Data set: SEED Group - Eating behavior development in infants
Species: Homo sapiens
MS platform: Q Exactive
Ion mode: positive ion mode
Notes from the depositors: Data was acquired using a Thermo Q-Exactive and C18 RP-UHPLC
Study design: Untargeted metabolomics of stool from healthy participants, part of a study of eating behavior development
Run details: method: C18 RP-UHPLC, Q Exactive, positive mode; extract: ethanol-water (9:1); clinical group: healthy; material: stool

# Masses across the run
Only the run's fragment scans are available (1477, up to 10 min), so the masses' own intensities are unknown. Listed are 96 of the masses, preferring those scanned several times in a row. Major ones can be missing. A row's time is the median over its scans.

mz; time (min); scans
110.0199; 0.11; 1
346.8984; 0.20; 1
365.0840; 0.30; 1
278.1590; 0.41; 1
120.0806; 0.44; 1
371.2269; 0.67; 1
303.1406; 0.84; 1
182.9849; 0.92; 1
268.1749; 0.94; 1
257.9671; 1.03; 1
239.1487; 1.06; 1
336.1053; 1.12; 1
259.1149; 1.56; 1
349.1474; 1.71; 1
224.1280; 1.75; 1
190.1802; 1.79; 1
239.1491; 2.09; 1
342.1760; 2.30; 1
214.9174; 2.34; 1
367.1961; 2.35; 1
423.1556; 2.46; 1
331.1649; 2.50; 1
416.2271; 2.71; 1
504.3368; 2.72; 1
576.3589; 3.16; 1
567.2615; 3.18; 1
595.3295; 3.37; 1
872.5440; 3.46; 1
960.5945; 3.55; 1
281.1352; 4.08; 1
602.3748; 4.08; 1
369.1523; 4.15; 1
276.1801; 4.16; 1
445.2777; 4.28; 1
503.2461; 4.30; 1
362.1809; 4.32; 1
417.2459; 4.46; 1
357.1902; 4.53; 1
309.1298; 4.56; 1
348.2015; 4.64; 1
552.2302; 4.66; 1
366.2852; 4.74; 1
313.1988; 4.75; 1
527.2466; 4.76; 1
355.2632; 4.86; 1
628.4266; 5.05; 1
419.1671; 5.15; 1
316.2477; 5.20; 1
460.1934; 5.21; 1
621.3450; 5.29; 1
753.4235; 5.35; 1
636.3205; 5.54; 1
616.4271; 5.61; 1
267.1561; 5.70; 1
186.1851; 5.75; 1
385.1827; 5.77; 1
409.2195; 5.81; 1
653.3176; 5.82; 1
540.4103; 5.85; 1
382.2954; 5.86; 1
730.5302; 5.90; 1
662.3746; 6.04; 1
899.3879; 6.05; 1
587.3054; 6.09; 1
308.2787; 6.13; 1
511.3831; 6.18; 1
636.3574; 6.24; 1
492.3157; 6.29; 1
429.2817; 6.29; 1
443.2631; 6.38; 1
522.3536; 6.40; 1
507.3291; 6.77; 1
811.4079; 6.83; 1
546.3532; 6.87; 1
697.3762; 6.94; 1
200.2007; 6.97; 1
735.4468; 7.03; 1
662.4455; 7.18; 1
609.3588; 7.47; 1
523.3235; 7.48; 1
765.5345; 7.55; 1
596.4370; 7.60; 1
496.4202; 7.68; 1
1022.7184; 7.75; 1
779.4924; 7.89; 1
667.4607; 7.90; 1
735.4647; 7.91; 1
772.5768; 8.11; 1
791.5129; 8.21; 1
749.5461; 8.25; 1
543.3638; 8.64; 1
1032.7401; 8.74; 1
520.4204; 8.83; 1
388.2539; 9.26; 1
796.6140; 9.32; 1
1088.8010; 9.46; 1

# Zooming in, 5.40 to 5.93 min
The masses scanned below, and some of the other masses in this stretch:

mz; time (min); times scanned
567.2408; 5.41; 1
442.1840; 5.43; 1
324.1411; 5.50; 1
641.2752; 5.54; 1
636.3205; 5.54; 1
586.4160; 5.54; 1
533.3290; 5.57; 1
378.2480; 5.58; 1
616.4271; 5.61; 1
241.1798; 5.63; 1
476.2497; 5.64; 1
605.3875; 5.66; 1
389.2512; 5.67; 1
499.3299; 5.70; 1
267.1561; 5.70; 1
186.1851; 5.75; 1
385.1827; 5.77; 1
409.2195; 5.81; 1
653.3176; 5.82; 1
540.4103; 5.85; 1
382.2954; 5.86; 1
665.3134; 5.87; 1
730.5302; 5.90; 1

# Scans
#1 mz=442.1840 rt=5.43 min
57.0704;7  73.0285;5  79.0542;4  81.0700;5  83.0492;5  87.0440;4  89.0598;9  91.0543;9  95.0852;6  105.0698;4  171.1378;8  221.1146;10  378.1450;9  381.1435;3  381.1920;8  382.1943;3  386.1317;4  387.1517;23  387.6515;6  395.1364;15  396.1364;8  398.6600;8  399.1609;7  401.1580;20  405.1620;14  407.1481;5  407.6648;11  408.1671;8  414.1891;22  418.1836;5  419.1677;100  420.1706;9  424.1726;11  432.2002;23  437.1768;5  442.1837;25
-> Precursor loses H2O to 424.1726, CO to 414.1891. Small ions: 95.0852 C7H11+, 91.0543 C7H7+, 89.0598 C4H9O2+, 73.0285 C3H5O2+, 57.0704 C4H9+. Formula: undetermined. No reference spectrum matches.

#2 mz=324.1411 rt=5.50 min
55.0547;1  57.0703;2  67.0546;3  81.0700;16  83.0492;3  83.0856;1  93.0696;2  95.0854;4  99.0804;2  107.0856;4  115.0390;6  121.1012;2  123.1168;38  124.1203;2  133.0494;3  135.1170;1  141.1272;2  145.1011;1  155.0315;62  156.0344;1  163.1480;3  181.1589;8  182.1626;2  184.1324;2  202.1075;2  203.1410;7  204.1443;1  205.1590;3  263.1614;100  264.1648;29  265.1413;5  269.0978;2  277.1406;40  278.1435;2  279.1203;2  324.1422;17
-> The ion is C14H23NNaO6+. Another ion of the same compound would help confirm this.

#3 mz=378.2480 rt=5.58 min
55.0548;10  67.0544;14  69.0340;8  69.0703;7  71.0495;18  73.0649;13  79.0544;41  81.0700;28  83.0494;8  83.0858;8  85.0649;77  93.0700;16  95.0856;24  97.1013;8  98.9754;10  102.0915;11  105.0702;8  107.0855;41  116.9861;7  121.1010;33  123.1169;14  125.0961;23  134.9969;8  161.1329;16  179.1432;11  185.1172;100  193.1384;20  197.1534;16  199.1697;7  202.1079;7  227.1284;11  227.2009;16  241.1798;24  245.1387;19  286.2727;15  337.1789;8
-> Best ion formula, uncertain: C18H36NO7+. Estimated probability 0.81.
Peak formulas, by exact mass:
- 245.1387 C12H21O5+
- 241.1798 C14H25O3+
- 227.2009 C14H27O2+
- 202.1079 C9H16NO4+
- 199.1697 C12H23O2+
- 197.1534 C12H21O2+
- 185.1172 C10H17O3+
- 179.1432 C12H19O+
- 161.1329 C12H17+
- 125.0961 C8H13O+
- 123.1169 C9H15+
- 121.1010 C9H13+
- 107.0855 C8H11+
- 105.0702 C8H9+
- 97.1013 C7H13+
- 95.0856 C7H11+
- 93.0700 C7H9+
- 85.0649 C5H9O+
- 83.0858 C6H11+
- 83.0494 C5H7O+
- 81.0700 C6H9+
- 79.0544 C6H7+
- 73.0649 C4H9O+
- 71.0495 C4H7O+
- 69.0703 C5H9+
- 69.0340 C4H5O+
- 67.0544 C5H7+
- 55.0548 C4H7+

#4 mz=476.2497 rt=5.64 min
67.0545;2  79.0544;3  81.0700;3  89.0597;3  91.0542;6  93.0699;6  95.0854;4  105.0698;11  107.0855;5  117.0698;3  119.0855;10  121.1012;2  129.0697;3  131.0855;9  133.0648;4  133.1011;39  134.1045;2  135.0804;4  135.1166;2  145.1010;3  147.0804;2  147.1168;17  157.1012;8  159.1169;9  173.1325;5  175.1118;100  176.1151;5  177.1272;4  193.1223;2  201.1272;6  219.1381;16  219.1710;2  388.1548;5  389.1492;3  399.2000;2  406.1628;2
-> Likely formula C22H34O10 ([M+NH4]+, ion C22H38NO10+). Another ion of the same compound would help confirm this. Estimated probability 0.71.
Peak formulas, by exact mass:
- 219.1381 C14H19O2+
- 201.1272 C14H17O+
- 175.1118 C12H15O+
- 173.1325 C13H17+
- 159.1169 C12H15+
- 157.1012 C12H13+
- 147.1168 C11H15+
- 135.0804 C9H11O+
- 133.0648 C9H9O+
- 131.0855 C10H11+
- 119.0855 C9H11+
- 107.0855 C8H11+
- 105.0698 C8H9+
- 93.0699 C7H9+
- 91.0542 C7H7+

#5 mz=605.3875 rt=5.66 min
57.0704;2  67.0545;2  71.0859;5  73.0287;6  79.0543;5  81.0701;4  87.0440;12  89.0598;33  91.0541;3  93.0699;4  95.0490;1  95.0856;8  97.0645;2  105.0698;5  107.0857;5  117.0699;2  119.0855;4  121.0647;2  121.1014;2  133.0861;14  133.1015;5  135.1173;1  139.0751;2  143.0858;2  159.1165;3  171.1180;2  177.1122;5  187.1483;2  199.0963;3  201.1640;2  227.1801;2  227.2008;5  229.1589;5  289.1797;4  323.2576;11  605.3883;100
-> Small ions: 159.1165 C12H15+, 121.0647 C8H9O+, 119.0855 C9H11+, 107.0857 C8H11+, 105.0698 C8H9+, 95.0856 C7H11+, 93.0699 C7H9+, 91.0541 C7H7+, 89.0598 C4H9O2+, 87.0440 C4H7O2+, 81.0701 C6H9+, 79.0543 C6H7+, 73.0287 C3H5O2+, 71.0859 C5H11+, 67.0545 C5H7+, 57.0704 C4H9+. Commonly read as 89.0598 (polyethylene glycol unit), though other structures fit. Ranked ion formulas (unconfirmed): C31H57O11+, score 0.36. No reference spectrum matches.

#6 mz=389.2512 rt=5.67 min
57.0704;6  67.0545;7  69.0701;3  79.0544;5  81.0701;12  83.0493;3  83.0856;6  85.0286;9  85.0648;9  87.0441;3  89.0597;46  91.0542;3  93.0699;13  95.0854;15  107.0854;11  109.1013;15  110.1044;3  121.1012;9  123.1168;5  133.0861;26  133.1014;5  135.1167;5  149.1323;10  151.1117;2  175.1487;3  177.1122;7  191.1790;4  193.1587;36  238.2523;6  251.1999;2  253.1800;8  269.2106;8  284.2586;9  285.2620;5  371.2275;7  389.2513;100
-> Best ion formula, uncertain: C18H38NaO7+. Another ion of the same compound would help confirm this. Estimated probability 0.58.
Peak formulas, by exact mass:
- 389.2513 precursor
- 269.2106 C16H29O3+
- 253.1800 C15H25O3+
- 251.1999 C16H27O2+
- 193.1587 C13H21O+
- 191.1790 C14H23+
- 177.1122 C8H17O4+
- 175.1487 C13H19+
- 151.1117 C10H15O+
- 149.1323 C11H17+
- 135.1167 C10H15+
- 123.1168 C9H15+
- 121.1012 C9H13+
- 109.1013 C8H13+
- 107.0854 C8H11+
- 95.0854 C7H11+
- 93.0699 C7H9+
- 91.0542 C7H7+
- 89.0597 C4H9O2+
- 87.0441 C4H7O2+
- 85.0648 C5H9O+
- 85.0286 C4H5O2+
- 83.0856 C6H11+
- 83.0493 C5H7O+
- 81.0701 C6H9+
- 79.0544 C6H7+
- 69.0701 C5H9+
- 67.0545 C5H7+
- 57.0704 C4H9+

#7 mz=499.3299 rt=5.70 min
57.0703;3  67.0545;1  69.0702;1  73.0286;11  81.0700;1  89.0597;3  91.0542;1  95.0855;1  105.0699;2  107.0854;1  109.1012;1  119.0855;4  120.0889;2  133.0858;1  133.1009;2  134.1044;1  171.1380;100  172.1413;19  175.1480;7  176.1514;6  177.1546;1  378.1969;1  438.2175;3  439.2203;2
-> Best ion formula, uncertain: C23H48NO10+. What was isolated is the M+1 isotope of that ion. Estimated probability 0.63.

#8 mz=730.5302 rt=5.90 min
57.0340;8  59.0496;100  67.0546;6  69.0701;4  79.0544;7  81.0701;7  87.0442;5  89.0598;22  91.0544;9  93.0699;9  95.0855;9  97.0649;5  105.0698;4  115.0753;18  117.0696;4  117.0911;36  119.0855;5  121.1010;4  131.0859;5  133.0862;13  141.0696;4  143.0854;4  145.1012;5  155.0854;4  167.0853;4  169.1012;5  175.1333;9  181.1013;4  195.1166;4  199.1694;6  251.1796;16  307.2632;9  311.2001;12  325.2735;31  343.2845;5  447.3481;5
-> Likely formula C36H72O13 ([M+NH4]+, ion C36H76NO13+). Estimated probability 0.78.
Peak formulas, by exact mass:
- 343.2845 C20H39O4+
- 325.2735 C20H37O3+
- 311.2001 C21H27O2+
- 307.2632 C20H35O2+
- 251.1796 C19H23+
- 199.1694 C12H23O2+
- 195.1166 C15H15+
- 181.1013 C14H13+
- 175.1333 C9H19O3+
- 169.1012 C13H13+
- 145.1012 C11H13+
- 131.0859 C10H11+
- 121.1010 C9H13+
- 119.0855 C9H11+
- 117.0911 C6H13O2+
- 115.0753 C6H11O2+
- 105.0698 C8H9+
- 97.0649 C6H9O+
- 95.0855 C7H11+
- 93.0699 C7H9+
- 91.0544 C7H7+
- 89.0598 C4H9O2+
- 87.0442 C4H7O2+
- 81.0701 C6H9+
- 79.0544 C6H7+
- 69.0701 C5H9+
- 67.0546 C5H7+
- 59.0496 C3H7O+
- 57.0340 C3H5O+
Chance of each structure for C36H72O13 [M+NH4]+:
- 0.16 CC(O)COC(C)COC(C)COC(C)COC(C)COC(C)COC(C)COC(C)COC(C)COC(C)COC(C)COCC1CO1 (in silico)
- 0.04 CC(CO)OCC(C)OCC(C)OCC(C)OCC(C)OCC(C)OCC(C)OCC(C)OCC(C)OCC(C)OCC(C)OCC1CO1 (in silico)
- 0.80 something else

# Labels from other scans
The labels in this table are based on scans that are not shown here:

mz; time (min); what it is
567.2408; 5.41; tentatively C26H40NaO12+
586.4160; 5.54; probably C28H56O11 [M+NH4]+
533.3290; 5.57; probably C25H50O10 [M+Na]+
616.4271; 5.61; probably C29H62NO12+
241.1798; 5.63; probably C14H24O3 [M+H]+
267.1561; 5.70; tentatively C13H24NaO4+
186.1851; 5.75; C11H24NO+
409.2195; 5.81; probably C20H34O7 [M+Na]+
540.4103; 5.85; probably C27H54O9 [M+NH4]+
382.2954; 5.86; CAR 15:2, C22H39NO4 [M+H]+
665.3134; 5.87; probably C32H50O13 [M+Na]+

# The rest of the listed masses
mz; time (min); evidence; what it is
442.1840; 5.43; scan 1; no label
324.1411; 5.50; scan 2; probably C14H23NNaO6+
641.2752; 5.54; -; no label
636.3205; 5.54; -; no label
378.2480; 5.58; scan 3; tentatively C18H36NO7+
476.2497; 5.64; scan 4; probably C22H34O10 [M+NH4]+
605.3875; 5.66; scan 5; no label
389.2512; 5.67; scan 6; tentatively C18H38NaO7+
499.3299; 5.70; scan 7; perhaps an isotope peak of C23H48NO10+
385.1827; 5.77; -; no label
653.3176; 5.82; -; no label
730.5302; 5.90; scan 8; probably C36H72O13 [M+NH4]+